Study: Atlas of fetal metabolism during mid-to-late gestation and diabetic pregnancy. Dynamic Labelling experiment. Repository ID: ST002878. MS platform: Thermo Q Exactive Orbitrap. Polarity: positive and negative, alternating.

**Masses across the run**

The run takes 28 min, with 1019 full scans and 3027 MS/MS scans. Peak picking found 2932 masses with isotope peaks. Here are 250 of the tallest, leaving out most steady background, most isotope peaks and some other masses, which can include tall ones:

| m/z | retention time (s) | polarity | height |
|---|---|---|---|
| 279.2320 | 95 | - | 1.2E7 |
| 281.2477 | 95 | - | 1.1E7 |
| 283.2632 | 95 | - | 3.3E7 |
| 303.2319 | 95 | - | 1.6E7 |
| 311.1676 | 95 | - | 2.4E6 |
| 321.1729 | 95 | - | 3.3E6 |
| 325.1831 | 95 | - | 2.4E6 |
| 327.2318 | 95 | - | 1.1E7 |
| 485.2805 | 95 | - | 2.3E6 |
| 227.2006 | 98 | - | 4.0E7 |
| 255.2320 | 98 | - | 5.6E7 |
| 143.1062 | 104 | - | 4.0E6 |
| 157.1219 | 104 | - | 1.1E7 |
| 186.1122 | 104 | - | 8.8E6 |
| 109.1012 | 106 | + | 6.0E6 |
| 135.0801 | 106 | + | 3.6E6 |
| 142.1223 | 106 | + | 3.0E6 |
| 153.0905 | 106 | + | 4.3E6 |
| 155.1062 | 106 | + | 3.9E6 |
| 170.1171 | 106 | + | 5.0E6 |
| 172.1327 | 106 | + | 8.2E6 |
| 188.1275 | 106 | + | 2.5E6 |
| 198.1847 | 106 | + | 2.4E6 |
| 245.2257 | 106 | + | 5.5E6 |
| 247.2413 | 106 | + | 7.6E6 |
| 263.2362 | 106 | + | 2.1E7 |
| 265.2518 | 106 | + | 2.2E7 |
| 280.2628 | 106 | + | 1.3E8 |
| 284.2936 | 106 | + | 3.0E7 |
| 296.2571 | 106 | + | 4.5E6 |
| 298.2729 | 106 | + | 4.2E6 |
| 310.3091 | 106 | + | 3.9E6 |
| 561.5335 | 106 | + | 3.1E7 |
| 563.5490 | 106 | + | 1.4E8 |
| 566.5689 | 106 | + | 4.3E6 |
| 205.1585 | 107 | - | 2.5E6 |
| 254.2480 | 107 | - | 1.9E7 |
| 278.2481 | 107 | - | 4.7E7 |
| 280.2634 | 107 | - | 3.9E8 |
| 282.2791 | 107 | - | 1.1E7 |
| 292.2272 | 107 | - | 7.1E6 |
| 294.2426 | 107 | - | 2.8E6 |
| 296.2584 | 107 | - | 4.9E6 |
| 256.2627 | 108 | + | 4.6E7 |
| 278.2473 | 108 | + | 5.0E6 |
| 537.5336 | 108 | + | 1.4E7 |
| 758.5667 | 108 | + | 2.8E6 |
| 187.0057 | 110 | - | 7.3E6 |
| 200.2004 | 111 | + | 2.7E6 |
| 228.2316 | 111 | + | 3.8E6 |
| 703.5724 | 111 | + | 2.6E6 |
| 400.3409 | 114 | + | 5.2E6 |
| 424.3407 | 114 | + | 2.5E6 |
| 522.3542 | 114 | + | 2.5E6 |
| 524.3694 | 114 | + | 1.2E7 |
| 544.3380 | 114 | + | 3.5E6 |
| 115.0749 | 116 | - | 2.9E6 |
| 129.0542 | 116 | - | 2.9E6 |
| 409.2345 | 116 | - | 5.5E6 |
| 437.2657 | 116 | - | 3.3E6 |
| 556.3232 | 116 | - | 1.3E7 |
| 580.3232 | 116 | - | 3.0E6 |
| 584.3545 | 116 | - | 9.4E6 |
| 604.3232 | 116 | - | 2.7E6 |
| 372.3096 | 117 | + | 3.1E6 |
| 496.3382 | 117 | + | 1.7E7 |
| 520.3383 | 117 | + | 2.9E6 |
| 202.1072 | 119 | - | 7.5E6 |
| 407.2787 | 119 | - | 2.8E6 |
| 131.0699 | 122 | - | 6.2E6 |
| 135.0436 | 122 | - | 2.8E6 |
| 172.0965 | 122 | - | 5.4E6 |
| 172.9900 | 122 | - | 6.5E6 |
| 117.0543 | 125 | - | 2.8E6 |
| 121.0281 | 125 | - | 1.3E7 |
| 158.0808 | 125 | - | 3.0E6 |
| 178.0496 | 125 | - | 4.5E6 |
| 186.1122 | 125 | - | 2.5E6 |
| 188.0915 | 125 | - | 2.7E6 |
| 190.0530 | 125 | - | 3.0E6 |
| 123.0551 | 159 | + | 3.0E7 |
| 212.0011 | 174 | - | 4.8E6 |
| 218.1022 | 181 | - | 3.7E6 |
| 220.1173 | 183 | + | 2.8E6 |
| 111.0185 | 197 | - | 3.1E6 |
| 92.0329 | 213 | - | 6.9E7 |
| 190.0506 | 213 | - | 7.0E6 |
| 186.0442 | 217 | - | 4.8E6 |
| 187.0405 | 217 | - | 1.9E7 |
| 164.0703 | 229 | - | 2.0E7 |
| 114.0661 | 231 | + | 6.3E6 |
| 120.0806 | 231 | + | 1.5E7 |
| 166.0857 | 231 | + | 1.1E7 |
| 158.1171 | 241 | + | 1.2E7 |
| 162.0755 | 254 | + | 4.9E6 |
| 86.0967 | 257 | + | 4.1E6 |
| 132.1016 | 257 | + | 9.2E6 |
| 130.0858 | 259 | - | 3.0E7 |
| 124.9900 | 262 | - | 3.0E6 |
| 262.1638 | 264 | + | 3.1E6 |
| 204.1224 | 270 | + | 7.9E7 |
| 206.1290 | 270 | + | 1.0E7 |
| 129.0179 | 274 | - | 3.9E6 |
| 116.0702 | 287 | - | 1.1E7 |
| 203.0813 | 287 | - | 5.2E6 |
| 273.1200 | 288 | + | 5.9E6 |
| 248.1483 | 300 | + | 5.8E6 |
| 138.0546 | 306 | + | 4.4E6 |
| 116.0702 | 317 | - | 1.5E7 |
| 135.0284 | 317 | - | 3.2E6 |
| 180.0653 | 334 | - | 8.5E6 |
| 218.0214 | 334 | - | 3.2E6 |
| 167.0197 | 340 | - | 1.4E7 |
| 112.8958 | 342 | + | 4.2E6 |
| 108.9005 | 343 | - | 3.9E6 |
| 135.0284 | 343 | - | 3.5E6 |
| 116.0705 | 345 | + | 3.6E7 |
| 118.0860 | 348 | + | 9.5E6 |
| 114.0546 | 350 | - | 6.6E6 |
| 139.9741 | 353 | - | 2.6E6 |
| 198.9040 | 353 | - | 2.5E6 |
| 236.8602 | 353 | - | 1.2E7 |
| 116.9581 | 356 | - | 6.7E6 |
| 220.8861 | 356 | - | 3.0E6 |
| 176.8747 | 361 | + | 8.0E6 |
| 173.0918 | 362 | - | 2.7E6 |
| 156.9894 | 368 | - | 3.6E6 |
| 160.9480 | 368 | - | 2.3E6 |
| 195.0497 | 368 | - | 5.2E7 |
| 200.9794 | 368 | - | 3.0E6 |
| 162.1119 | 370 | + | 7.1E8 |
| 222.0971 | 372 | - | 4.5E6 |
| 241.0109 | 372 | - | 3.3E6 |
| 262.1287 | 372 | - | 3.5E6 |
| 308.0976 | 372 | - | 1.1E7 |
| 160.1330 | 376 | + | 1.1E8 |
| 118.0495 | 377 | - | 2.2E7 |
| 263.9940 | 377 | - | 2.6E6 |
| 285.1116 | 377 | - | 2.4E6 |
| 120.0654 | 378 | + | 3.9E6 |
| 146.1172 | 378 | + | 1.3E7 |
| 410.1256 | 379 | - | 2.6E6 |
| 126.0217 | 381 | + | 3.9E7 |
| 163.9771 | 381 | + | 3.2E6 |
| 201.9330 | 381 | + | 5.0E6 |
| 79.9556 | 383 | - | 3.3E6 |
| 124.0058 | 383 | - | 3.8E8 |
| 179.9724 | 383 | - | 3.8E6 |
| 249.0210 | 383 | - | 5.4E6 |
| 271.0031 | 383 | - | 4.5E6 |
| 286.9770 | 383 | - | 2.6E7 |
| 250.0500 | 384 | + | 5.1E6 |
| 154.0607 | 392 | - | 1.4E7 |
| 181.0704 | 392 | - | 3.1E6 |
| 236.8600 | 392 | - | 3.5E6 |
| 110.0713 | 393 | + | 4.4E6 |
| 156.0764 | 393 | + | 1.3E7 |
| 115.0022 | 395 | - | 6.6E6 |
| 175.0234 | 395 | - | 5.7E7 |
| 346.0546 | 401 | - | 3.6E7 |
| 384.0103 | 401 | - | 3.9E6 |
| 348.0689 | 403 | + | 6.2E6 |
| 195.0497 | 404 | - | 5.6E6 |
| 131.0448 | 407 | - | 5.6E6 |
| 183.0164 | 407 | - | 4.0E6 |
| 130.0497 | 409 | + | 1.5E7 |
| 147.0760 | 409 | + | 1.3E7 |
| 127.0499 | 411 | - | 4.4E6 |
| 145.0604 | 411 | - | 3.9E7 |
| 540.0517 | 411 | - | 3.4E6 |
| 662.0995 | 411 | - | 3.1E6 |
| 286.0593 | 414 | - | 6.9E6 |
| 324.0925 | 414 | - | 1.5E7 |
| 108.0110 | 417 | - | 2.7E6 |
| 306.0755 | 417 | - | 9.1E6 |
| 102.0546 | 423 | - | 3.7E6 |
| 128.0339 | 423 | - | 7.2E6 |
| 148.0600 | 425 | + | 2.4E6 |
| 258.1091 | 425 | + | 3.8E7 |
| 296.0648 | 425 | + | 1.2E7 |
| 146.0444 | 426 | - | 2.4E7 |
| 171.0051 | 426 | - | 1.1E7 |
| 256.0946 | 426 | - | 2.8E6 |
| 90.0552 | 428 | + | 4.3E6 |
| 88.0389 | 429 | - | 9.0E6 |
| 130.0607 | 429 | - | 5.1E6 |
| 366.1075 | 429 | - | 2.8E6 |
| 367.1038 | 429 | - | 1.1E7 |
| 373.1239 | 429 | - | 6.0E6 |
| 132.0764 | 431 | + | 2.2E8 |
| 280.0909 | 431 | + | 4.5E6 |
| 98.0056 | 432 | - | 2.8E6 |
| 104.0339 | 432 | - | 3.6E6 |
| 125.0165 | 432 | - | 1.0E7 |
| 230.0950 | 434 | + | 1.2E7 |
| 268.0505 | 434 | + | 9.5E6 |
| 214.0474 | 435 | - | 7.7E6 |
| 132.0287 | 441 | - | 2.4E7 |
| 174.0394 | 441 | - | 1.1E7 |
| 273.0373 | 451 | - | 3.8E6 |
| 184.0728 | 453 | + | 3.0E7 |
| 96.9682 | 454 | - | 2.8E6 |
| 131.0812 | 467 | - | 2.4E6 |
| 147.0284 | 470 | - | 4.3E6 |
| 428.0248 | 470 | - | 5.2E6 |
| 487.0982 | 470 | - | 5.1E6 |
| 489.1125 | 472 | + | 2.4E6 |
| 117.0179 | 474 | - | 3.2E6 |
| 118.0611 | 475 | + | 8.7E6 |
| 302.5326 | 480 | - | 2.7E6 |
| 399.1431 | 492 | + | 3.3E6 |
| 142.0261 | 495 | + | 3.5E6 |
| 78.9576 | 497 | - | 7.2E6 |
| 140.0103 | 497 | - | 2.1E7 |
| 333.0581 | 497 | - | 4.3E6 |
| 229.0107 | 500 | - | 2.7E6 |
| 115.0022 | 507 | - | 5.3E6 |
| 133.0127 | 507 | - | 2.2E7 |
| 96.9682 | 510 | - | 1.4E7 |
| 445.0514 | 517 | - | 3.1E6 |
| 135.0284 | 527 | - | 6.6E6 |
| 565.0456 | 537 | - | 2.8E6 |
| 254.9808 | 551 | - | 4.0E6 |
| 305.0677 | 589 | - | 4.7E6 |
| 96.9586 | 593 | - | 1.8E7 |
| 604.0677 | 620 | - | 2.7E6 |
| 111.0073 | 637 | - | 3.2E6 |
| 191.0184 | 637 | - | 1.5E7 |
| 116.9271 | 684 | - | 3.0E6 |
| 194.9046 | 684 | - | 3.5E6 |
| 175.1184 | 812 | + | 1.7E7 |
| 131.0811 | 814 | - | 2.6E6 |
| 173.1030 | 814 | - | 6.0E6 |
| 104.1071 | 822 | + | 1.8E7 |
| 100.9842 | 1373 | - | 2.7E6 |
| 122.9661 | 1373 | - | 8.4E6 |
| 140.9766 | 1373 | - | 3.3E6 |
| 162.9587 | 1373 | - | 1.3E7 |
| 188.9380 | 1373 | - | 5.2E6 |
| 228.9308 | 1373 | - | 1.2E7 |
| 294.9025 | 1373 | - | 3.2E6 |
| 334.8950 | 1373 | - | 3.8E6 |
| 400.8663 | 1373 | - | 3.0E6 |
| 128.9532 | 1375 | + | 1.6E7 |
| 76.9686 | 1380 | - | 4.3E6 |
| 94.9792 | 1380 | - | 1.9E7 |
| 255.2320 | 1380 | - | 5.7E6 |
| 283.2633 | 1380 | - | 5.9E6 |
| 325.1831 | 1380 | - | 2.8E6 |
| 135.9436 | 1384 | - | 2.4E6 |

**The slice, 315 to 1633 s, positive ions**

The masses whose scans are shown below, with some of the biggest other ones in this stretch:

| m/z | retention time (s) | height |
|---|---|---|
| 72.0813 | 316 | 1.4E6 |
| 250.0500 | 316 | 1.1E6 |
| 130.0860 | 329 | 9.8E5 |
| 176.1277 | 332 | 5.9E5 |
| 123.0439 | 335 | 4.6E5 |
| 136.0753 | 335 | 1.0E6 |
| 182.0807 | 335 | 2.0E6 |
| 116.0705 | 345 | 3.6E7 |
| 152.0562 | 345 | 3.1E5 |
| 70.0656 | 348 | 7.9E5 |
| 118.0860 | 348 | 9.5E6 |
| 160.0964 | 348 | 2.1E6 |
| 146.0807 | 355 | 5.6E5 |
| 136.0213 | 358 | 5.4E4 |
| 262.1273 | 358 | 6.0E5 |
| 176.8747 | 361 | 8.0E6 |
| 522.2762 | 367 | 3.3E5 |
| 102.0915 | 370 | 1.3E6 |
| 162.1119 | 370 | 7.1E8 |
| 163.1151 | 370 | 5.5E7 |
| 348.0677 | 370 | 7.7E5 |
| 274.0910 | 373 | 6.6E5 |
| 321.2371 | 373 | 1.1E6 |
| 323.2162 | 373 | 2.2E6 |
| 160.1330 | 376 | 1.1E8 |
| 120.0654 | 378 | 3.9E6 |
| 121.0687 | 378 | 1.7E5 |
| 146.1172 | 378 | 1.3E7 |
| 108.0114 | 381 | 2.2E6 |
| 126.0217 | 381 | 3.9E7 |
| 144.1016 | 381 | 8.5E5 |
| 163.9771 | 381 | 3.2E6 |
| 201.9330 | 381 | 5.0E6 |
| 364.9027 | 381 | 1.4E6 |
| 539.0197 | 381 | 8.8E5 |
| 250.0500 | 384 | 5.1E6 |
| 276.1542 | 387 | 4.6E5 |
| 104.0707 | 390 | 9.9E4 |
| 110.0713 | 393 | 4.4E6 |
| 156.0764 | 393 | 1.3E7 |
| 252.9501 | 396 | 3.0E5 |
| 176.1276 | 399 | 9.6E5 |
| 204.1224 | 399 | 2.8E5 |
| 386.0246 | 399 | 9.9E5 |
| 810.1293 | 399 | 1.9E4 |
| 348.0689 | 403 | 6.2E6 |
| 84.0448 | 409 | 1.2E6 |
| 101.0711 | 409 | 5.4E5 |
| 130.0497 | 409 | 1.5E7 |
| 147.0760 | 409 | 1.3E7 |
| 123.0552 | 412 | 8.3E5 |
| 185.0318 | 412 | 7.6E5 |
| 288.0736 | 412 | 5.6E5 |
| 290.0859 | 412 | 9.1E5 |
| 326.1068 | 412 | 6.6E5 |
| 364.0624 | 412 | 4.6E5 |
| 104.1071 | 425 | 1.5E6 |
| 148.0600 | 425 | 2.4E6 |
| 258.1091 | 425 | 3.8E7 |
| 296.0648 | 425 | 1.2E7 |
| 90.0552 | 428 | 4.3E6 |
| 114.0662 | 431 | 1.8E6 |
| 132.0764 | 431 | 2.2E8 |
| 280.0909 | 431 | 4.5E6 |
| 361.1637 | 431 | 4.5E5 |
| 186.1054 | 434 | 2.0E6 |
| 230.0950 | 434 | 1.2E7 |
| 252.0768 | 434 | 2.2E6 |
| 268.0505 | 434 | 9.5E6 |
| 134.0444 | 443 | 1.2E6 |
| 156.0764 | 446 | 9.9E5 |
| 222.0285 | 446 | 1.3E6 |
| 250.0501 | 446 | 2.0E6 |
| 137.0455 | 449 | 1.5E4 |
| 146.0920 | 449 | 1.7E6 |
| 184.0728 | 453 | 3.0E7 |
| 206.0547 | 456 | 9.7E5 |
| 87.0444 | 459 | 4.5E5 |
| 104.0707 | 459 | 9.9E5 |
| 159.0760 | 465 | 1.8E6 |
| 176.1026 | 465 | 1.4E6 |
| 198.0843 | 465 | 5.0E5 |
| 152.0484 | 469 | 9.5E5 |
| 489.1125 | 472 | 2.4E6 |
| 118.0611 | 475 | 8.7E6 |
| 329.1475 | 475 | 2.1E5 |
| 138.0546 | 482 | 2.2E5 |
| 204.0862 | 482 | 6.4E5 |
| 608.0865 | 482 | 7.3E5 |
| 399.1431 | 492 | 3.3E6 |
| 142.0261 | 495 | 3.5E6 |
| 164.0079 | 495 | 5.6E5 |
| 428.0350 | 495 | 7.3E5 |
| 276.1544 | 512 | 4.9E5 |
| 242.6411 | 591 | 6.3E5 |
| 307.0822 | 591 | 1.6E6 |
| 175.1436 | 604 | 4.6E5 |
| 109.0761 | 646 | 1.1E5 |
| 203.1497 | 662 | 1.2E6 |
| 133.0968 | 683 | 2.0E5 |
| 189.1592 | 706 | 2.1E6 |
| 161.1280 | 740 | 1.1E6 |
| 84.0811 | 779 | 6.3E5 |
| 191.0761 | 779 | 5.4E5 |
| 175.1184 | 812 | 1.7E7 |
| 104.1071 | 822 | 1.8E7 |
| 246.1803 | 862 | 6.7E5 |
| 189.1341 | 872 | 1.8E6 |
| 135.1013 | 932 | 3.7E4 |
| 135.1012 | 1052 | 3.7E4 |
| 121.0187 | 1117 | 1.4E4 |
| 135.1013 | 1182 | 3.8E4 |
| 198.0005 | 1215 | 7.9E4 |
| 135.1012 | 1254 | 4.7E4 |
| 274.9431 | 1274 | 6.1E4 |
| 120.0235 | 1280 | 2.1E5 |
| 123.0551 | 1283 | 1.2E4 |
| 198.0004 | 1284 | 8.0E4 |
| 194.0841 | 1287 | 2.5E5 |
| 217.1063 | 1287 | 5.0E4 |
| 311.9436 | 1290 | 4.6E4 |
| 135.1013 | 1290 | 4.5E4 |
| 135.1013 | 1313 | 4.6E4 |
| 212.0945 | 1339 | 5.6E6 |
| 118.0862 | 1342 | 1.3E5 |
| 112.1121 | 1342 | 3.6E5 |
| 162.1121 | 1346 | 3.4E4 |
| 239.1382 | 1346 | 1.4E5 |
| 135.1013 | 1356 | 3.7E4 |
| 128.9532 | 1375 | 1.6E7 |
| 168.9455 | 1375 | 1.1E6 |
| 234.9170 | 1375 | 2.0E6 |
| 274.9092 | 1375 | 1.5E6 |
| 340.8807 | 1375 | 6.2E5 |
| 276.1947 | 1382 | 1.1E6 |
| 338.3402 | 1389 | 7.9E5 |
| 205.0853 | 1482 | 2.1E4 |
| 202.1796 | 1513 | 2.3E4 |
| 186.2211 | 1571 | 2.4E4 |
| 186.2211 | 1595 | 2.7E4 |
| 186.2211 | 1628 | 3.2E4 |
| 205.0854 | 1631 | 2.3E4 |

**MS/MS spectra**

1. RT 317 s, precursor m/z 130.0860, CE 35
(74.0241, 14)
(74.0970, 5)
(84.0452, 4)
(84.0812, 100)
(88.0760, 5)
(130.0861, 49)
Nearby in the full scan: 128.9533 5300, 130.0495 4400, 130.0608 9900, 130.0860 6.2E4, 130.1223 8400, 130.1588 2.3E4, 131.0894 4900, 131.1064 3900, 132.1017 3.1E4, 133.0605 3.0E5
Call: C6H12NO2+; most likely C6H11NO2 as [M+H]+. No structure assigned. Confidence 0.95.
Peak assignments: 130.0861 C6H12NO2+ precursor; 88.0760 C4H10NO+ (loss of C2H2O); 84.0812 C5H10N+ (loss of CH2O2); 74.0970 C4H12N+ (loss of C2O2); 74.0241 C2H4NO2+ (loss of C4H8)
Structure candidates for C6H11NO2 [M+H]+, most likely first: 32% Pipecolic acid, O=C(O)C1CCCCN1; 68% none of these

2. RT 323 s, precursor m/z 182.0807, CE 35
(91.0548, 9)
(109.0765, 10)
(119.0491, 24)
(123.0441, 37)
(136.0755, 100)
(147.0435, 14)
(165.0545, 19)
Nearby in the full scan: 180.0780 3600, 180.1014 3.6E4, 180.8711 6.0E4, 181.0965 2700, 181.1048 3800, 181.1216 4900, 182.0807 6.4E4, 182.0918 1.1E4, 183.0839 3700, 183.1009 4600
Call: [M+H]+ of C9H11NO3: Tyrosine, NC(Cc1ccc(O)cc1)C(=O)O. Confidence 0.91.
Peak assignments: 165.0545 C9H9O3+ (loss of NH3); 147.0435 C9H7O2+ (loss of H2O + NH3); 136.0755 C8H10NO+ tyrosine immonium; 123.0441 C7H7O2+ (loss of C2H5NO); 119.0491 C8H7O+ (loss of CH5NO2); 91.0548 C7H7+ benzyl/tropylium
Structure candidates for C9H11NO3 [M+H]+, most likely first: 91% Tyrosine, NC(Cc1ccc(O)cc1)C(=O)O; 9% none of these

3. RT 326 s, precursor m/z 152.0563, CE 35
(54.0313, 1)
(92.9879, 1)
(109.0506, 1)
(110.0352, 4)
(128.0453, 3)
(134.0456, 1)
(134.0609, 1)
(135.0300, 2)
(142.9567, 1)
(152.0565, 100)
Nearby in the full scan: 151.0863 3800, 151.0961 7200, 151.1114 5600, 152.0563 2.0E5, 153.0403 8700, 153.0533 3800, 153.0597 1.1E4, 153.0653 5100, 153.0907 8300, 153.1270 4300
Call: Ion formula C5H6N5O+; adduct and structure open. Confidence 1.00.
Peak assignments: 152.0565 C5H6N5O+ precursor; 135.0300 C5H3N4O+ (loss of NH3); 134.0456 C5H4N5+ (loss of H2O); 110.0352 C4H4N3O+ (loss of CH2N2); 109.0506 C4H5N4+ (loss of HNCO)

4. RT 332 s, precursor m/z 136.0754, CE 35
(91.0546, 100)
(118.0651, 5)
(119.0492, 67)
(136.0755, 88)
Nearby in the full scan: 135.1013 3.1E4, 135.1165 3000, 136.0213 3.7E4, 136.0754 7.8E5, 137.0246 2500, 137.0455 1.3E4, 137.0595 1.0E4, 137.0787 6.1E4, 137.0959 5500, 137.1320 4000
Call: Elutes with scan 2, whose fragments include this mass, so it may be a piece formed before the scan. From this scan alone: Ion formula C8H10NO+; adduct and structure open. Confidence 1.00.
Peak assignments: 136.0755 C8H10NO+ precursor; 119.0492 C8H7O+ (loss of NH3); 118.0651 C8H8N+ (loss of H2O); 91.0546 C7H7+ (loss of CH3NO)

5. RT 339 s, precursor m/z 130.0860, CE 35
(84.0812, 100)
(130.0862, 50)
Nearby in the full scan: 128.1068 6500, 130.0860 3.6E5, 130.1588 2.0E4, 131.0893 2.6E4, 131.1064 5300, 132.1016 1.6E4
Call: C6H12NO2+; most likely C6H11NO2 as [M+H]+. No structure assigned. Confidence 0.98.
Peak assignments: 130.0862 C6H12NO2+ precursor; 84.0812 C5H10N+ (loss of CH2O2)
Structure candidates for C6H11NO2 [M+H]+, most likely first: 33% Pipecolic acid, O=C(O)C1CCCCN1; 67% none of these

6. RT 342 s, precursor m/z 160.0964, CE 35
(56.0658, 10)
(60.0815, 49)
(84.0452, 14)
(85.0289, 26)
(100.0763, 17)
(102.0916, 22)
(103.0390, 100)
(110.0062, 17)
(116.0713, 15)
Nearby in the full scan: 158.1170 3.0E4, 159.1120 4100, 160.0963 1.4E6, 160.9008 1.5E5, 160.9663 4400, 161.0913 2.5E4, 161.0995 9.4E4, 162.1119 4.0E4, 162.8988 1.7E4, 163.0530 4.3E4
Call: Ion formula C7H14NO3+; adduct and structure open. Confidence 0.99.
Peak assignments: 116.0713 C5H10NO2+ (loss of C2H4O); 103.0390 C4H7O3+ (loss of C3H7N); 102.0916 C5H12NO+ (loss of C2H2O2); 100.0763 C5H10NO+ (loss of C2H4O2); 85.0289 C4H5O2+ (loss of C3H9NO); 84.0452 C4H6NO+ (loss of C3H8O2); 60.0815 C3H10N+
Structure candidates, most likely first: 22% C[N+](C)(C)CC(O)C(=O)C=O as [M]+ (in silico); 3% 3-Dehydrocarnitine, C[N+](C)(C)CC(=O)CC(=O)O as [M+H]+; 75% none of these

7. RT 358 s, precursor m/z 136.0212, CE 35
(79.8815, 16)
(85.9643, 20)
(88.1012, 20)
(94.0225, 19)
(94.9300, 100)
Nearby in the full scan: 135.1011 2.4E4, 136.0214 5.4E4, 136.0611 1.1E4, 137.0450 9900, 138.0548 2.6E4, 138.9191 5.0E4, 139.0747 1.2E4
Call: Best ion formula, uncertain: C7H6NS+. Some main peaks are unassigned, so the spectrum may be mixed.

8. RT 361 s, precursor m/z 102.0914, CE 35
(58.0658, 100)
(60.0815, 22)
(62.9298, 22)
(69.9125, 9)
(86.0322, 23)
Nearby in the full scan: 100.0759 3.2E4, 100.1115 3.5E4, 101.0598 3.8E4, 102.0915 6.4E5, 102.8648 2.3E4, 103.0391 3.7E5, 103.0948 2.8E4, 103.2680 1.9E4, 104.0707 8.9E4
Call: Ion formula C5H12NO+; adduct and structure open. This scan alone may not settle the call. Confidence 0.97.
Peak assignments: 60.0815 C3H10N+ (loss of C2H2O); 58.0658 C3H8N+ (loss of C2H4O)

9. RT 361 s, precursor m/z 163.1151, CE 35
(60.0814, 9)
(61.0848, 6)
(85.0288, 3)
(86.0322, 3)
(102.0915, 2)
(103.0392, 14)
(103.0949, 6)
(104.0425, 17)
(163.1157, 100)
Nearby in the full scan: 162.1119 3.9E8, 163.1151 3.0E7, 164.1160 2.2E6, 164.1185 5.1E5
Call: Ion formula C7H16NO3+; adduct and structure open. What was isolated is the M+1 isotope of that ion.

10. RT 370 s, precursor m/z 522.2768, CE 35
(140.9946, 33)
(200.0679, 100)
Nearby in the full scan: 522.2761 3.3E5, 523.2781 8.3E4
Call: Tentative formulas, best first: C24H41N3NaO8+ 0.23. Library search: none.

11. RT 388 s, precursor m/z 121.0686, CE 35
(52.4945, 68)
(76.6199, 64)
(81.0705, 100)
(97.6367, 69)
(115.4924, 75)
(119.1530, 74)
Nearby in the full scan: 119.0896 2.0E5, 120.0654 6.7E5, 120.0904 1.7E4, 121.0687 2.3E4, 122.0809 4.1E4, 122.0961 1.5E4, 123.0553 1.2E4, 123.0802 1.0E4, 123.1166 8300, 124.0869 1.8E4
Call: Best ion formula, uncertain: C4H10NO3+. What was isolated is the M+1 isotope of that ion.

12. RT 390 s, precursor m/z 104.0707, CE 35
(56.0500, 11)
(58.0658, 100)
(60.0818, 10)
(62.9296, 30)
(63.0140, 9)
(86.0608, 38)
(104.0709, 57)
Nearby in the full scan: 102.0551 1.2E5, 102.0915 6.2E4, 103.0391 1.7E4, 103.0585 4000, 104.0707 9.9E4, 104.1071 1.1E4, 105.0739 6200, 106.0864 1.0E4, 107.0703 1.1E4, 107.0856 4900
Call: Tentatively 3-aminoisobutanoic acid, CC(CN)C(=O)O or a related isomer (C4H9NO2, [M+H]+). Confidence 0.56.
Peak assignments: 104.0709 C4H10NO2+ precursor; 86.0608 C4H8NO+ (loss of H2O); 60.0818 C3H10N+ (loss of CO2); 58.0658 C3H8N+ (loss of CH2O2); 56.0500 C3H6N+ (loss of CH4O2)
Structure candidates for C4H9NO2 [M+H]+, most likely first: 34% 3-aminoisobutanoic acid, CC(CN)C(=O)O; 66% none of these

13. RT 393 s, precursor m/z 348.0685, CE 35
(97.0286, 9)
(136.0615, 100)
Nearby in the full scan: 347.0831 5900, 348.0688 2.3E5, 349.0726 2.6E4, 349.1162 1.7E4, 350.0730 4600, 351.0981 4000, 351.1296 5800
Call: Tentatively adenosine 5'-monophosphate, Nc1ncnc2c1ncn2C1OC(COP(=O)(O)O)C(O)C1O or a related isomer (C10H14N5O7P, [M+H]+). This scan alone may not settle the call. Confidence 0.54.
Peak assignments: 136.0615 C5H6N5+; 97.0286 C5H5O2+
Structure candidates for C10H14N5O7P [M+H]+, most likely first: 40% adenosine 5'-monophosphate, Nc1ncnc2c1ncn2C1OC(COP(=O)(O)O)C(O)C1O; 10% 2'-Adenylic acid, Nc1ncnc2c1ncn2C1OC(CO)C(O)C1OP(=O)(O)O; 4% 7-(5-O-phosphono-ribofuranosyl)-7H-purin-2-amine, N=c1nc2ncn(C3OC(COP(=O)(O)O)C(O)C3O)c2c[nH]1; 4% 3'-AMP, Nc1ncnc2c1ncn2C1OC(CO)C(OP(=O)(O)O)C1O; 42% none of these

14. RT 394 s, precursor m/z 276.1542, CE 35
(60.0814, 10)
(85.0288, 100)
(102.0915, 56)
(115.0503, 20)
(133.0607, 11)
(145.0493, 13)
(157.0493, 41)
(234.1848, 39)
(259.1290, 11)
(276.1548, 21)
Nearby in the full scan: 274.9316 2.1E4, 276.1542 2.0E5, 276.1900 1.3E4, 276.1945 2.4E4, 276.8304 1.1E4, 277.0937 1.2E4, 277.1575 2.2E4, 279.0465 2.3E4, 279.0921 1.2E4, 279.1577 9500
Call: Ion formula C11H22N3O5+; adduct and structure open. Confidence 0.99.
Peak assignments: 276.1548 C11H22N3O5+ precursor; 259.1290 C11H19N2O5+ (loss of NH3); 157.0493 C7H9O4+; 145.0493 C6H9O4+; 133.0607 C4H9N2O3+; 115.0503 C4H7N2O2+; 102.0915 C5H12NO+; 85.0288 C4H5O2+; 60.0814 C3H10N+

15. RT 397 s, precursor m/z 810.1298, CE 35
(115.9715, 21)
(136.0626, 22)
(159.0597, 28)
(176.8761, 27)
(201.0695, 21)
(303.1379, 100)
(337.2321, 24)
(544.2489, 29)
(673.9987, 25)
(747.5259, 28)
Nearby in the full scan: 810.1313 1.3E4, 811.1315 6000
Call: Likely Acetyl-CoA, CC(=O)SCCNC(=O)CCNC(=O)C(O)C(C)(C)COP(=O)(O)OP(=O)(O)OCC1OC(n2cnc3c(N)ncnc32)C(O)C1OP(=O)(O)O (C23H38N7O17P3S, [M+H]+). Confidence 0.86. Likely class: Fatty Acyls.
Structure candidates for C23H38N7O17P3S [M+H]+, most likely first: 86% Acetyl-CoA, CC(=O)SCCNC(=O)CCNC(=O)C(O)C(C)(C)COP(=O)(O)OP(=O)(O)OCC1OC(n2cnc3c(N)ncnc32)C(O)C1OP(=O)(O)O; 14% none of these

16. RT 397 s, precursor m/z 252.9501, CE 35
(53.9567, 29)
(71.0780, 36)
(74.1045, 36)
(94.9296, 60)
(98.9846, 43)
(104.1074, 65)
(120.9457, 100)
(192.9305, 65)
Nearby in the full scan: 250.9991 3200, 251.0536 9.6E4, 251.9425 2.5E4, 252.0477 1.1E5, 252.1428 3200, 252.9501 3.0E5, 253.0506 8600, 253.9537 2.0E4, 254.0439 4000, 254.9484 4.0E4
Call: Likely inorganic or metal-containing ion. Confidence 0.80.

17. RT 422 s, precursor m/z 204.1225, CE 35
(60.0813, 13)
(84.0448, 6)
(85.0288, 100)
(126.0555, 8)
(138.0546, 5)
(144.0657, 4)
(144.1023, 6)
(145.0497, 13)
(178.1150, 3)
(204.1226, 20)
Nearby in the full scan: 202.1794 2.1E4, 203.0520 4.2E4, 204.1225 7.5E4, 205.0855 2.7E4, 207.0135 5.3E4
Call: Tentative: Acetylcarnitine (C9H17NO4, [M+H]+), CC(=O)OC(CC(=O)[O-])C[N+](C)(C)C, or a close isomer. Lipid shorthand: CAR 2:0.
Peak assignments: 204.1226 C9H18NO4+ precursor; 145.0497 C6H9O4+ (loss of C3H9N); 144.1023 C7H14NO2+ (loss of C2H4O2); 85.0288 C4H5O2+; 60.0813 C3H10N+

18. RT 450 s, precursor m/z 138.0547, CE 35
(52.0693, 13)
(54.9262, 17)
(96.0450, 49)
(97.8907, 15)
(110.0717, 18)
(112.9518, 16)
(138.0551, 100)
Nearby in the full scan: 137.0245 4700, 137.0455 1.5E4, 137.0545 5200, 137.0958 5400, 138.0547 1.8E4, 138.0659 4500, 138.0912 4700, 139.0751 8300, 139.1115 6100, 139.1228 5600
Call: Best ion formula, uncertain: C7H8NO2+.

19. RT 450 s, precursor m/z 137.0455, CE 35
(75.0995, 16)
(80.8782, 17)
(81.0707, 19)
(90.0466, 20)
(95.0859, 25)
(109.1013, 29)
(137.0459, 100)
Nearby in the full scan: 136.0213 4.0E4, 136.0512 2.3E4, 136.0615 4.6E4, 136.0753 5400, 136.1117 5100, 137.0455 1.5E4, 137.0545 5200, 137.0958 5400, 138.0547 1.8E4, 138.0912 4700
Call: Best ion formula, uncertain: C5H5N4O+. This spectrum alone may not be enough to confirm it.

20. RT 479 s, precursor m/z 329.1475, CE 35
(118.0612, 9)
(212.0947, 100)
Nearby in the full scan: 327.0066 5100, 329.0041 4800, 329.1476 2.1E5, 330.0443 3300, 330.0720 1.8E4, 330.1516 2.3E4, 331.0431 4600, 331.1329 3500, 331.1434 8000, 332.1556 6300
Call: Formula: undetermined. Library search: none.

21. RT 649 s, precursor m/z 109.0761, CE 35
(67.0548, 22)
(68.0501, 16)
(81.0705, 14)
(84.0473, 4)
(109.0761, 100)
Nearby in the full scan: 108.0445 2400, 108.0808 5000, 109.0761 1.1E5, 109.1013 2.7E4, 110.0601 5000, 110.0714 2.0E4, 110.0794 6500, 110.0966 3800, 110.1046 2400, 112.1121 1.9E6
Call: Ion formula C6H9N2+; adduct and structure open. Confidence 1.00.
Peak assignments: 109.0761 C6H9N2+ precursor; 68.0501 C4H6N+ (loss of C2H3N); 67.0548 C5H7+ (loss of CH2N2)

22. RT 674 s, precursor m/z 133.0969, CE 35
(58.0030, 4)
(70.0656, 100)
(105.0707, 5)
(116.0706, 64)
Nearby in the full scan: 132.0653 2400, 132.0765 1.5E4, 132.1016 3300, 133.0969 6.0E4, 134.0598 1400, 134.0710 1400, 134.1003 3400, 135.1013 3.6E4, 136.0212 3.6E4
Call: Ion formula C5H13N2O2+; adduct and structure open. Confidence 1.00.
Peak assignments: 116.0706 C5H10NO2+ (loss of NH3); 70.0656 C4H8N+ (loss of CH5NO2)

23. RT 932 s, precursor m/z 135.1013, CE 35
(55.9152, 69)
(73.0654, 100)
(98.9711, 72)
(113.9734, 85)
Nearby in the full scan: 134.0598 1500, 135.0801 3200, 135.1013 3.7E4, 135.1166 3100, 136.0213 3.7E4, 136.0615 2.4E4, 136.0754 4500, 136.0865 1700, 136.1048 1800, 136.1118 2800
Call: C6H15O3+; most likely C6H14O3 as [M+H]+. No structure assigned. Some main peaks are unassigned, so the spectrum may be mixed.

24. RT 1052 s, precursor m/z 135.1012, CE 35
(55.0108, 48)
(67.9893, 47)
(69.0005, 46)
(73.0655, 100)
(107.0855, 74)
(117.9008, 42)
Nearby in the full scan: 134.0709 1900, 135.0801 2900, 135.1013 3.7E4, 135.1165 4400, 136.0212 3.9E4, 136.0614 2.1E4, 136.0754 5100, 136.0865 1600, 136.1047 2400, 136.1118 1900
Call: C6H15O3+; most likely C6H14O3 as [M+H]+. No structure assigned. Some main peaks are unassigned, so the spectrum may be mixed.

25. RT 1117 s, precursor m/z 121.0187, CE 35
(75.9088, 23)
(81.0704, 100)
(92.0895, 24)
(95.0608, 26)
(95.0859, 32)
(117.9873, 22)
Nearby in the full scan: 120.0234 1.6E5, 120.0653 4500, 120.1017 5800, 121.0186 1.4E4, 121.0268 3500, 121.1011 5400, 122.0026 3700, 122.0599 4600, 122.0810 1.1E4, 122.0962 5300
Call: Formula: undetermined. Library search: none.

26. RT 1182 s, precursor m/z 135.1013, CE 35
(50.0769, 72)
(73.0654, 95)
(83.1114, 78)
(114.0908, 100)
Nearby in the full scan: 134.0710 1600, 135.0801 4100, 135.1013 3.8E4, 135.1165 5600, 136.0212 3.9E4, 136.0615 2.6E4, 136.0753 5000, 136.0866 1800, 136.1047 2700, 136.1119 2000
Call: C6H15O3+; most likely C6H14O3 as [M+H]+. No structure assigned. Some main peaks are unassigned, so the spectrum may be mixed.

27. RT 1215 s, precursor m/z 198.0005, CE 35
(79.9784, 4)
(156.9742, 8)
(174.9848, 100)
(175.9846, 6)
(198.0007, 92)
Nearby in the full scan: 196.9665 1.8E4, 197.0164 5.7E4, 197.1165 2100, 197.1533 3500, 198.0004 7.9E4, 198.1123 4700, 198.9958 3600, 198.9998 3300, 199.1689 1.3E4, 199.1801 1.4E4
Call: Likely inorganic or metal-containing ion. This scan alone may not settle the call. Confidence 0.78.

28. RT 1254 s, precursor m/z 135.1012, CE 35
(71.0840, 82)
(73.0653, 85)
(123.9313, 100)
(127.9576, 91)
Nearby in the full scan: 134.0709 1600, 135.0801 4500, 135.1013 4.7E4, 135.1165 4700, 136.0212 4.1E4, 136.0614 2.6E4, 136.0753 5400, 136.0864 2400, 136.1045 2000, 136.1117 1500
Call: C6H15O3+; most likely C6H14O3 as [M+H]+. No structure assigned. Some main peaks are unassigned, so the spectrum may be mixed.

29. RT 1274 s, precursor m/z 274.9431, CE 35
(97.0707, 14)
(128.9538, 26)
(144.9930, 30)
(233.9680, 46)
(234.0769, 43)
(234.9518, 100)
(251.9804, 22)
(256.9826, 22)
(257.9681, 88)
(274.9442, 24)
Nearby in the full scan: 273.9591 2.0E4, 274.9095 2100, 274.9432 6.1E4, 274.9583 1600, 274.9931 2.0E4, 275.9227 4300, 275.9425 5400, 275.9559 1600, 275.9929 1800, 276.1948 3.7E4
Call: Likely inorganic or metal-containing ion. Confidence 0.80.

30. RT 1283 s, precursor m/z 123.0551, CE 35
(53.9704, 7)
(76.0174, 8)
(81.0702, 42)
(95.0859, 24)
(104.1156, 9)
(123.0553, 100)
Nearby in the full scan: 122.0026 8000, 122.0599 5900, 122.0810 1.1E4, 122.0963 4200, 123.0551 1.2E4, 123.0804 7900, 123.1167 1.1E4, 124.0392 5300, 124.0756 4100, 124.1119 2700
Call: Best ion formula, uncertain: C6H7N2O+. The spectrum may be mixed.

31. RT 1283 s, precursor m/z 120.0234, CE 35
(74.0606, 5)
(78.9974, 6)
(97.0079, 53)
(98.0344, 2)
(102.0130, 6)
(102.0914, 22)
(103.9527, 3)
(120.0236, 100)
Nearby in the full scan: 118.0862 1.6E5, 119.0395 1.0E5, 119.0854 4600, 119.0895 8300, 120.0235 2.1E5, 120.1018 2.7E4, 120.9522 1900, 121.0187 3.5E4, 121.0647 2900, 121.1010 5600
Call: Neutral losses: H2O to 102.0130. Formula: undetermined. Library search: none.

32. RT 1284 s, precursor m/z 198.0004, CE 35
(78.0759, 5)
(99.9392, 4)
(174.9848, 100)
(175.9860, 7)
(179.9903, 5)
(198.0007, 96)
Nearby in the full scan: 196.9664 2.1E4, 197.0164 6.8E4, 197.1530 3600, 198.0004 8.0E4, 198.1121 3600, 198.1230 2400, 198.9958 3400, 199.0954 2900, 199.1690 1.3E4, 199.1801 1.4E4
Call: Likely inorganic or metal-containing ion. This scan alone may not settle the call. Confidence 0.78.

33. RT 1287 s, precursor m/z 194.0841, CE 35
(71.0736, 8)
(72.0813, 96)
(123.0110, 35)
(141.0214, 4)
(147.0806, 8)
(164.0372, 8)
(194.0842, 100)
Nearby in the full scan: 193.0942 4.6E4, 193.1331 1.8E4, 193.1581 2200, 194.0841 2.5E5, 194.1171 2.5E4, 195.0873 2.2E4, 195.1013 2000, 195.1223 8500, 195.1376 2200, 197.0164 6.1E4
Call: Best ion formula, uncertain: C7H16NO3S+. Confidence 0.77.
Peak assignments: 194.0842 C7H16NO3S+ precursor; 164.0372 C5H10NO3S+ (loss of C2H6); 123.0110 C3H7O3S+ (loss of C4H9N); 72.0813 C4H10N+

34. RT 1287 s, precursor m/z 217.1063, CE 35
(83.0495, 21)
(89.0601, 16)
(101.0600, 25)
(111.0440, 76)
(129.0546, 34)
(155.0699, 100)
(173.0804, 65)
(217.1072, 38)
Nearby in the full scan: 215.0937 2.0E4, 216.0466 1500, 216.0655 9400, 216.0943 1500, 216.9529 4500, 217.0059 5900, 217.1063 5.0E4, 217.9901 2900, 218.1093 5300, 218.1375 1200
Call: Tentatively Lactone G (AA-DEG), O=C1CCCCC(=O)OCCOCCO1 or a related isomer (C10H16O5, [M+H]+). Confidence 0.62.
Peak assignments: 217.1072 C10H17O5+ precursor; 173.0804 C8H13O4+ (loss of C2H4O); 155.0699 C8H11O3+ (loss of C2H6O2); 129.0546 C6H9O3+ (loss of C4H8O2); 111.0440 C6H7O2+; 101.0600 C5H9O2+; 89.0601 C4H9O2+; 83.0495 C5H7O+
Structure candidates for C10H16O5 [M+H]+, most likely first: 31% Lactone G (AA-DEG), O=C1CCCCC(=O)OCCOCCO1; 69% none of these

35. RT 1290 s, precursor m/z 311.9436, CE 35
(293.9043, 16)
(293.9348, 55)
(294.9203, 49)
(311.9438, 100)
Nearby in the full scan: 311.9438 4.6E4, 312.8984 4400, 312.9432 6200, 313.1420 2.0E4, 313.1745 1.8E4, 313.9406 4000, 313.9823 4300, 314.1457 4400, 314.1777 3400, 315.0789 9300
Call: Likely inorganic or metal-containing ion. This scan alone may not settle the call. Confidence 0.78.

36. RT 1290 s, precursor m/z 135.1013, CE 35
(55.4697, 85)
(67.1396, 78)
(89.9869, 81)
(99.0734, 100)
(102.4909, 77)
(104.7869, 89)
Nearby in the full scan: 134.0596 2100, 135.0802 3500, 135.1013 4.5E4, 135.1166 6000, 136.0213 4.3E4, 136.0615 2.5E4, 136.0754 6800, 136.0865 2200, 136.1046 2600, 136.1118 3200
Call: Ion formula C6H15O3+; adduct and structure open. This scan alone may not settle the call. Some main peaks are unassigned, so the spectrum may be mixed.

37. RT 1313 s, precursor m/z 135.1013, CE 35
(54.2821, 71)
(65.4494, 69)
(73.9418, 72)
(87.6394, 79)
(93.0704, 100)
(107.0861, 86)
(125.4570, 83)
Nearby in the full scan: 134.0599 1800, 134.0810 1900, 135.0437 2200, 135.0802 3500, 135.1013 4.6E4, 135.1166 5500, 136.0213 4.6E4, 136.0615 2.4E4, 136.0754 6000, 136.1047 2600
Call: Best ion formula, uncertain: C6H15O3+. Some main peaks are unassigned, so the spectrum may be mixed.

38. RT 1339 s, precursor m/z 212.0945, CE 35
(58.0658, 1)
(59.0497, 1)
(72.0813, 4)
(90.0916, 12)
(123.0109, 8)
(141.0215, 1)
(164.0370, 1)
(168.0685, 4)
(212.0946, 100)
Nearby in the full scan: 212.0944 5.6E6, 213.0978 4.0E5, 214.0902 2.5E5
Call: Ion formula C7H18NO4S+; adduct and structure open. Confidence 1.00. Likely class: Organic sulfonic acids and derivatives.
Peak assignments: 212.0946 C7H18NO4S+ precursor; 168.0685 C5H14NO3S+ (loss of C2H4O); 164.0370 C5H10NO3S+; 141.0215 C3H9O4S+ (loss of C4H9N); 123.0109 C3H7O3S+ (loss of C4H11NO); 90.0916 C4H12NO+; 72.0813 C4H10N+; 59.0497 C3H7O+; 58.0658 C3H8N+

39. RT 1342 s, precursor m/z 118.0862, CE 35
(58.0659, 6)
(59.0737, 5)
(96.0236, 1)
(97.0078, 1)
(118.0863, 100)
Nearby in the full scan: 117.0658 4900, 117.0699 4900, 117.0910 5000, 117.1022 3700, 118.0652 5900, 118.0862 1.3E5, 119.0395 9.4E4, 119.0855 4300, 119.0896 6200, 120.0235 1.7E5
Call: Ion formula C5H12NO2+; adduct and structure open. Confidence 1.00.
Peak assignments: 118.0863 C5H12NO2+ precursor; 58.0659 C3H8N+ (loss of C2H4O2)

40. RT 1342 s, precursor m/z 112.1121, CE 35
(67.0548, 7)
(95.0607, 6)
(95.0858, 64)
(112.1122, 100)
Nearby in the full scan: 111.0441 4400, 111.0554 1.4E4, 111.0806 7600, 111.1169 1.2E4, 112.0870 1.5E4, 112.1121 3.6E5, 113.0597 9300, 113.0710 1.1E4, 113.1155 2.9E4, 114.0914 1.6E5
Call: Ion formula C7H14N+; adduct and structure open. Confidence 1.00.
Peak assignments: 112.1122 C7H14N+ precursor; 95.0858 C7H11+ (loss of NH3); 67.0548 C5H7+ (loss of C2H7N)

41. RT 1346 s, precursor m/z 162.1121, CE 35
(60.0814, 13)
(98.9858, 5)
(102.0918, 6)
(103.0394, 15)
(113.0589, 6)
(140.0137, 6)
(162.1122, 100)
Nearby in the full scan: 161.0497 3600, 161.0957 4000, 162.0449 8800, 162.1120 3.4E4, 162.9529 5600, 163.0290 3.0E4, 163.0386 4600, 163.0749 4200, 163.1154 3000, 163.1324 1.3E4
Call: Ion formula C7H16NO3+; adduct and structure open. Confidence 1.00.
Peak assignments: 162.1122 C7H16NO3+ precursor; 113.0589 C6H9O2+; 103.0394 C4H7O3+ (loss of C3H9N); 102.0918 C5H12NO+ (loss of C2H4O2); 60.0814 C3H10N+

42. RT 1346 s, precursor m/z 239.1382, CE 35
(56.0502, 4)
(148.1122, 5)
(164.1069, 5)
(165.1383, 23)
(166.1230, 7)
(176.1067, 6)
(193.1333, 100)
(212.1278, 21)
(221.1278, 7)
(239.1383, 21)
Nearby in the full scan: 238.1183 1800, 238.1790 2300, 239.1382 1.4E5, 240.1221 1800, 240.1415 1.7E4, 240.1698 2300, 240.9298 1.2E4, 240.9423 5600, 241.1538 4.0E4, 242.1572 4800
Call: Ion formula C12H19N2O3+; adduct and structure open. Confidence 0.98. Likely class: Carboxylic acids and derivatives.
Peak assignments: 239.1383 C12H19N2O3+ precursor; 221.1278 C12H17N2O2+ (loss of H2O); 212.1278 C11H18NO3+ (loss of HCN); 193.1333 C11H17N2O+ (loss of CH2O2); 176.1067 C11H14NO+ (loss of CH5NO2); 166.1230 C10H16NO+ (loss of C2H3NO2); 165.1383 C10H17N2+ (loss of C2H2O3); 164.1069 C10H14NO+ (loss of C2H5NO2); 148.1122 C10H14N+ (loss of C2H5NO3)
Structure candidates for C12H18N2O3 [M+H]+, most likely first: 4% O=C(O)C1C2CNCC(C2)C2CCCC(=O)N21; 4% 2-amino-6-(2-formyl-5-methylpyrrol-1-yl)hexanoic acid, Cc1ccc(C=O)n1CCCCC(N)C(=O)O (in silico); 3% O=C(O)C1CC2(CN1)CC1(CCCC1)NC2=O; 89% none of these

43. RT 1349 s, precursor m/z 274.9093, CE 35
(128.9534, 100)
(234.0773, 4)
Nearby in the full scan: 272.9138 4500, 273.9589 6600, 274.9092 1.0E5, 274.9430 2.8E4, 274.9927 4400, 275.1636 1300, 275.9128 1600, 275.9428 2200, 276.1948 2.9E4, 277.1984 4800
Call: Likely inorganic or metal-containing ion. Confidence 0.80.

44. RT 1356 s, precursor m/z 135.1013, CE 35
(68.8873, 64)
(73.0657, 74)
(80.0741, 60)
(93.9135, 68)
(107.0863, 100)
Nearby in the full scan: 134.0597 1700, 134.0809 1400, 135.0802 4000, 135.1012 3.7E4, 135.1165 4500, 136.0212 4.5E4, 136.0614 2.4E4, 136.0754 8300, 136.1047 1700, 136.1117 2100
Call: C6H15O3+; most likely C6H14O3 as [M+H]+. No structure assigned. Some main peaks are unassigned, so the spectrum may be mixed.

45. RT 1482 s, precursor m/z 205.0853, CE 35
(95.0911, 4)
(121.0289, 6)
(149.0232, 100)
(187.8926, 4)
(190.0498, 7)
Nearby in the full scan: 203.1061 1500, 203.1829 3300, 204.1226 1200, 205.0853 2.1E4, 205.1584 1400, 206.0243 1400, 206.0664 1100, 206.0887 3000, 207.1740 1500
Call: Ion formula C12H13O3+; adduct and structure open. Confidence 1.00.
Peak assignments: 149.0232 C8H5O3+ (loss of C4H8); 121.0289 C7H5O2+ (loss of C5H8O)
Structure candidates for C12H14O4 [M+H-H2O]+, most likely first: 11% Diethyl phthalate, CCOC(=O)c1ccccc1C(=O)OCC; 3% Monobutyl phthalate, CCCCOC(=O)c1ccccc1C(=O)O; 86% none of these

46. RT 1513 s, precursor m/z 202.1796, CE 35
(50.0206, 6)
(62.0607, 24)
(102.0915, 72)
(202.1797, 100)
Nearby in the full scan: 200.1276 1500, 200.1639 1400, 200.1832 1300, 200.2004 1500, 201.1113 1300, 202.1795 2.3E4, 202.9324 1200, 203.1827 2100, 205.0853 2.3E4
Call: Ion formula C11H24NO2+; adduct and structure open. Confidence 0.98.
Peak assignments: 202.1797 C11H24NO2+ precursor; 102.0915 C5H12NO+; 62.0607 C2H8NO+
Structure candidates for C11H23NO2 [M+H]+, most likely first: 46% 4-Hydroxy-1-(2-hydroxyethyl)-2,2,6,6-tetramethylpiperidine, CC1(C)CC(O)CC(C)(C)N1CCO; 54% none of these

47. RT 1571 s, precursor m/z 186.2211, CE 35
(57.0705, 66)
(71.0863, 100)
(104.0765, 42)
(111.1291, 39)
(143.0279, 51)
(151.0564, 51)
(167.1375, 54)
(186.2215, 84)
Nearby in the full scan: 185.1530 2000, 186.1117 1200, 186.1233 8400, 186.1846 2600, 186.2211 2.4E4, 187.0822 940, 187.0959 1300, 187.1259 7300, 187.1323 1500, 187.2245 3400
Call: Ion formula C12H28N+; adduct and structure open.

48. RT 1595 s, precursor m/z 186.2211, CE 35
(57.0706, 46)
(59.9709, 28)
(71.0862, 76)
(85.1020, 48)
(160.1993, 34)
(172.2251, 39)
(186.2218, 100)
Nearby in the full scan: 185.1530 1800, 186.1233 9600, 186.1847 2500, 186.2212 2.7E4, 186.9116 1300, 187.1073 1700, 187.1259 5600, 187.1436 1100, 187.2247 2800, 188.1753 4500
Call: Ion formula C12H28N+; adduct and structure open. Confidence 1.00. Likely class: Organonitrogen compounds.
Peak assignments: 186.2218 C12H28N+ precursor; 85.1020 C6H13+; 71.0862 C5H11+; 57.0706 C4H9+

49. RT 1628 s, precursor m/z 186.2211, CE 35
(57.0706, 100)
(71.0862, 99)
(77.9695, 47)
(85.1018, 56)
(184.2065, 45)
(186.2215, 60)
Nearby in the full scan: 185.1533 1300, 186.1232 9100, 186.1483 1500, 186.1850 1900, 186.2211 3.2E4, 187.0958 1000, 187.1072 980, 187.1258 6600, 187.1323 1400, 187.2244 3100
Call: Ion formula C12H28N+; adduct and structure open. Confidence 1.00. Likely class: Organonitrogen compounds.
Peak assignments: 186.2215 C12H28N+ precursor; 85.1018 C6H13+; 71.0862 C5H11+; 57.0706 C4H9+

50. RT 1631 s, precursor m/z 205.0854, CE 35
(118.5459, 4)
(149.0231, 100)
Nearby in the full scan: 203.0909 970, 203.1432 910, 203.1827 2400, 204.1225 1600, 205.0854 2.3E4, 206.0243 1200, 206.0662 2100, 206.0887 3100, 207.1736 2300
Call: Ion formula C12H13O3+; adduct and structure open. This scan alone may not settle the call. Confidence 0.98.
Peak assignments: 149.0231 C8H5O3+ (loss of C4H8)
Structure candidates for C12H14O4 [M+H-H2O]+, most likely first: 25% Monobutyl phthalate, CCCCOC(=O)c1ccccc1C(=O)O; 75% none of these

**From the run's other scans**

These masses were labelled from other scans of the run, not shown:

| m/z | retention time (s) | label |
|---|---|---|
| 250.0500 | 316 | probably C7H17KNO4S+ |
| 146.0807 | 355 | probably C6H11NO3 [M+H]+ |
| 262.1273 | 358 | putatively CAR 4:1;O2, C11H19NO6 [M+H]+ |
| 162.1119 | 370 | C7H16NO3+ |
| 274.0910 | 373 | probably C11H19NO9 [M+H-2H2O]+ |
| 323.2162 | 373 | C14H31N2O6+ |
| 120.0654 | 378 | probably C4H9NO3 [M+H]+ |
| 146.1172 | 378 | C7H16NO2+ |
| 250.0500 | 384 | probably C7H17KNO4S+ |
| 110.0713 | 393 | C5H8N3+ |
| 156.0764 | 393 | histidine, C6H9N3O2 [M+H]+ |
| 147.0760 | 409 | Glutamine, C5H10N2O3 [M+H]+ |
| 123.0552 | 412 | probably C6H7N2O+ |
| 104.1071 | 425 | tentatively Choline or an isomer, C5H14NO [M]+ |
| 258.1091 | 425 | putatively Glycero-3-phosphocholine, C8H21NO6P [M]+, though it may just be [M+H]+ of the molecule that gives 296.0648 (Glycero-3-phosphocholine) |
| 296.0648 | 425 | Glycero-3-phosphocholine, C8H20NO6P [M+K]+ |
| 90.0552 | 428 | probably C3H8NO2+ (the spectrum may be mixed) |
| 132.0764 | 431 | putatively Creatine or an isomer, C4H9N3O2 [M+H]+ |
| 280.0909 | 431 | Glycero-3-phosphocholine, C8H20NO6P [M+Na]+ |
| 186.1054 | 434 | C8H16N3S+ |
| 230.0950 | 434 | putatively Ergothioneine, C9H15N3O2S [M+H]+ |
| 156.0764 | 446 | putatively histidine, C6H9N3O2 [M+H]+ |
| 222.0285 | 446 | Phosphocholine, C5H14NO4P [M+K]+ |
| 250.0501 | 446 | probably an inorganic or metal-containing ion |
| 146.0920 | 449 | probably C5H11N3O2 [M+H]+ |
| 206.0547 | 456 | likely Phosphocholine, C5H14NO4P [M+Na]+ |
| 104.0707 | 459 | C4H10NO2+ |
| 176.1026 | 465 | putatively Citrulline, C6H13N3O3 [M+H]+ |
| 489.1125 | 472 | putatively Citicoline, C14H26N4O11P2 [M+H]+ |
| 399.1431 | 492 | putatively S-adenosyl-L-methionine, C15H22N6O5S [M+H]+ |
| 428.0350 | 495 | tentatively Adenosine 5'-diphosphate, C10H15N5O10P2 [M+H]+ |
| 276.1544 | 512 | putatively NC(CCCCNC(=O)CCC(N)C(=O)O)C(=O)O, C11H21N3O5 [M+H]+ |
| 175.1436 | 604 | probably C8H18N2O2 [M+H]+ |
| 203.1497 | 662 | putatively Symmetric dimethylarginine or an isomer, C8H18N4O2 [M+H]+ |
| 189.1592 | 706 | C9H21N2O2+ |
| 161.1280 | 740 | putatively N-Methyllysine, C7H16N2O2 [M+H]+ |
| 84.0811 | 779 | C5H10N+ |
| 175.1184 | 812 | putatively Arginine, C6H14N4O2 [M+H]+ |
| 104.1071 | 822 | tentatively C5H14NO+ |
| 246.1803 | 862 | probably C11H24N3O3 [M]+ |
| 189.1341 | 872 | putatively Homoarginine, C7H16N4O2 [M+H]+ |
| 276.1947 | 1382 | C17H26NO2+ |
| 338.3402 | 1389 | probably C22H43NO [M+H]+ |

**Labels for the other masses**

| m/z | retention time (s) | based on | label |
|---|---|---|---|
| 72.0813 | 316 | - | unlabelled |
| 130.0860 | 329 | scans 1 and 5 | probably C6H11NO2 [M+H]+ |
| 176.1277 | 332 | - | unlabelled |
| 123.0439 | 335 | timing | probably an in-source fragment of the molecule that gives 182.0807 (Tyrosine) |
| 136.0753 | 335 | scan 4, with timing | C8H10NO+, probably an in-source fragment of the molecule that gives 182.0807 (Tyrosine) |
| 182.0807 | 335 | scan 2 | Tyrosine, C9H11NO3 [M+H]+ |
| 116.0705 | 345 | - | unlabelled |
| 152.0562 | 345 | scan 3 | C5H6N5O+ |
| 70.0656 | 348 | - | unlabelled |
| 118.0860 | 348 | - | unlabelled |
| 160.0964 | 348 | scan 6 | C7H14NO3+ |
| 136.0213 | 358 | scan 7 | tentatively C7H6NS+ (the spectrum may be mixed) |
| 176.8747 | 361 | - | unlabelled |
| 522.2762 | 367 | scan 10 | unlabelled |
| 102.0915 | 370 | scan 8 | probably C5H12NO+ |
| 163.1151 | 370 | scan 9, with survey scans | probably an isotope peak of 162.1119 |
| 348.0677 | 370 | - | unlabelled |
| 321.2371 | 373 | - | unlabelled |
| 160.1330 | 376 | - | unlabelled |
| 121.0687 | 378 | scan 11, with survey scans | probably an isotope peak of 120.0654 |
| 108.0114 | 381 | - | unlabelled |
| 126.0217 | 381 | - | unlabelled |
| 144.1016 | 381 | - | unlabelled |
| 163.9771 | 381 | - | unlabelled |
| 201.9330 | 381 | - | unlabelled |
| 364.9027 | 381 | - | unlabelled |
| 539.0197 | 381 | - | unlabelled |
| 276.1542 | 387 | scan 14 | C11H22N3O5+ |
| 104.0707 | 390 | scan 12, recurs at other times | tentatively 3-aminoisobutanoic acid or an isomer, C4H9NO2 [M+H]+ (perhaps background, or a peak's tail) |
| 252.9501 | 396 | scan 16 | probably an inorganic or metal-containing ion |
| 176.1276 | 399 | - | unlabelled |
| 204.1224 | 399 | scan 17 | tentatively Acetylcarnitine or an isomer, C9H17NO4 [M+H]+ |
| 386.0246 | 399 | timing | probably [M+K]+ of the molecule that gives 348.0689 (tentatively adenosine 5'-monophosphate or an isomer) |
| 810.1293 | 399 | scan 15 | likely Acetyl-CoA, C23H38N7O17P3S [M+H]+ |
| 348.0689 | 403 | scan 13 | tentatively adenosine 5'-monophosphate or an isomer, C10H14N5O7P [M+H]+ |
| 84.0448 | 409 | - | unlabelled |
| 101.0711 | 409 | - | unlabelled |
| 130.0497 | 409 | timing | probably [M+H-NH3]+ of the molecule that gives 147.0760 (Glutamine) |
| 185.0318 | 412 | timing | probably [M+K]+ of the molecule that gives 147.0760 (Glutamine) |
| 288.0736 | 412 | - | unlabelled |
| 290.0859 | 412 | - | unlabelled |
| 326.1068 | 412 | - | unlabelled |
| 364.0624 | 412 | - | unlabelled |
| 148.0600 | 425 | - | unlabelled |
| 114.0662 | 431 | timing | probably [M+H-H2O]+ of the molecule that gives 132.0764 (putatively Creatine or an isomer) |
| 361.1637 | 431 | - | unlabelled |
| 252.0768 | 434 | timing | probably [M+Na]+ of the molecule that gives 230.0950 (putatively Ergothioneine) |
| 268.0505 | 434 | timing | probably [M+K]+ of the molecule that gives 230.0950 (putatively Ergothioneine) |
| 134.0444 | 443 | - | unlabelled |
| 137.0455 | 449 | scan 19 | tentatively C5H5N4O+ |
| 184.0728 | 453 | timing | probably [M+H]+ of the molecule that gives 206.0547 (likely Phosphocholine) |
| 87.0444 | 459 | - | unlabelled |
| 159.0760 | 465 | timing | probably [M+H-NH3]+ of the molecule that gives 176.1026 (putatively Citrulline) |
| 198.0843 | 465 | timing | probably [M+Na]+ of the molecule that gives 176.1026 (putatively Citrulline) |
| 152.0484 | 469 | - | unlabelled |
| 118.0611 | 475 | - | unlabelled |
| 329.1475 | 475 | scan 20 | unlabelled |
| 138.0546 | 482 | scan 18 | tentatively C7H8NO2+ |
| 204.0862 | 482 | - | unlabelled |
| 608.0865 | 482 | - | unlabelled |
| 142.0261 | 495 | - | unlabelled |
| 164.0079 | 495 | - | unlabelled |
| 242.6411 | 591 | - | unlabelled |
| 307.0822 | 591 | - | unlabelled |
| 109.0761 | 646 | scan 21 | C6H9N2+ |
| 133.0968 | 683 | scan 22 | C5H13N2O2+ |
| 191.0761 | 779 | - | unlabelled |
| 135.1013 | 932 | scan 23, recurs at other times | probably C6H14O3 [M+H]+ (the spectrum may be mixed) (perhaps background, or a peak's tail) |
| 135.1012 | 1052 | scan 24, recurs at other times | probably C6H14O3 [M+H]+ (the spectrum may be mixed) (perhaps background, or a peak's tail) |
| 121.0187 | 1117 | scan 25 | unlabelled |
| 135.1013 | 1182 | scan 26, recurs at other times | probably C6H14O3 [M+H]+ (the spectrum may be mixed) (perhaps background, or a peak's tail) |
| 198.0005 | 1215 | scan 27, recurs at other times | probably an inorganic or metal-containing ion (perhaps background, or a peak's tail) |
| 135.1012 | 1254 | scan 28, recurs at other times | probably C6H14O3 [M+H]+ (the spectrum may be mixed) (perhaps background, or a peak's tail) |
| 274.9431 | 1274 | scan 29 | probably an inorganic or metal-containing ion |
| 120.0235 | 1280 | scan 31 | unlabelled |
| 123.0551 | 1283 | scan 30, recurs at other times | tentatively C6H7N2O+ (the spectrum may be mixed) (perhaps background, or a peak's tail) |
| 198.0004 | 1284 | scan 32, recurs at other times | probably an inorganic or metal-containing ion (perhaps background, or a peak's tail) |
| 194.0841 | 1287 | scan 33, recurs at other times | tentatively C7H16NO3S+ (perhaps background, or a peak's tail) |
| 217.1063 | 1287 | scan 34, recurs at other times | tentatively Lactone G (AA-DEG) or an isomer, C10H16O5 [M+H]+, usually a lab contaminant (perhaps background, or a peak's tail) |
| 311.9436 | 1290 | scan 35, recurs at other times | probably an inorganic or metal-containing ion (perhaps background, or a peak's tail) |
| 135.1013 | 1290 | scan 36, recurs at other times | probably C6H15O3+ (the spectrum may be mixed) (perhaps background, or a peak's tail) |
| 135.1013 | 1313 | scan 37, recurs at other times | tentatively C6H15O3+ (the spectrum may be mixed) (perhaps background, or a peak's tail) |
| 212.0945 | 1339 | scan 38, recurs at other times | C7H18NO4S+ (perhaps background, or a peak's tail) |
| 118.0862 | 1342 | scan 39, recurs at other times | C5H12NO2+ (perhaps background, or a peak's tail) |
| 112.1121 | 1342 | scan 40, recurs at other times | C7H14N+ (perhaps background, or a peak's tail) |
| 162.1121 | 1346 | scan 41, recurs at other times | C7H16NO3+ (perhaps background, or a peak's tail) |
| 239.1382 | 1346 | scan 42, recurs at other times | C12H19N2O3+ (perhaps background, or a peak's tail) |
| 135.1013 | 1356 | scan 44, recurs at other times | probably C6H14O3 [M+H]+ (the spectrum may be mixed) (perhaps background, or a peak's tail) |
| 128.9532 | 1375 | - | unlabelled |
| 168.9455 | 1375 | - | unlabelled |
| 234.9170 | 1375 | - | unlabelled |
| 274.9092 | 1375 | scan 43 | probably an inorganic or metal-containing ion |
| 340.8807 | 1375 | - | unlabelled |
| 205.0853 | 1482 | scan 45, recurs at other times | C12H13O3+ (perhaps background, or a peak's tail) |
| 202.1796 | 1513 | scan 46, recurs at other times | C11H24NO2+ (perhaps background, or a peak's tail) |
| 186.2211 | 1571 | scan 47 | probably C12H28N+ |
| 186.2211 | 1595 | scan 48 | C12H28N+ |
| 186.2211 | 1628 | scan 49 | C12H28N+ |
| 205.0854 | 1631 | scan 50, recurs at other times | probably C12H13O3+ (perhaps background, or a peak's tail) |

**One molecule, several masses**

- At 335 s, 3 masses probably come from one molecule, Tyrosine (C9H11NO3): 182.0807 [M+H]+, 123.0439 fragment and 136.0753 fragment.
- At 403 s, 2 masses probably come from one molecule, tentatively adenosine 5'-monophosphate or an isomer (C10H14N5O7P): 348.0689 [M+H]+ and 386.0246 [M+K]+.
- At 409 s, 3 masses probably come from one molecule, Glutamine (C5H10N2O3): 147.0760 [M+H]+, 185.0318 [M+K]+ and 130.0497 [M+H-NH3]+.
- At 431 s, 2 masses probably come from one molecule, putatively Creatine or an isomer (C4H9N3O2): 132.0764 [M+H]+ and 114.0662 [M+H-H2O]+.
- At 434 s, 3 masses probably come from one molecule, putatively Ergothioneine (C9H15N3O2S): 230.0950 [M+H]+, 252.0768 [M+Na]+ and 268.0505 [M+K]+.
- At 456 s, 2 masses probably come from one molecule, likely Phosphocholine (C5H14NO4P): 206.0547 [M+Na]+ and 184.0728 [M+H]+.
- At 465 s, 3 masses probably come from one molecule, putatively Citrulline (C6H13N3O3): 176.1026 [M+H]+, 198.0843 [M+Na]+ and 159.0760 [M+H-NH3]+.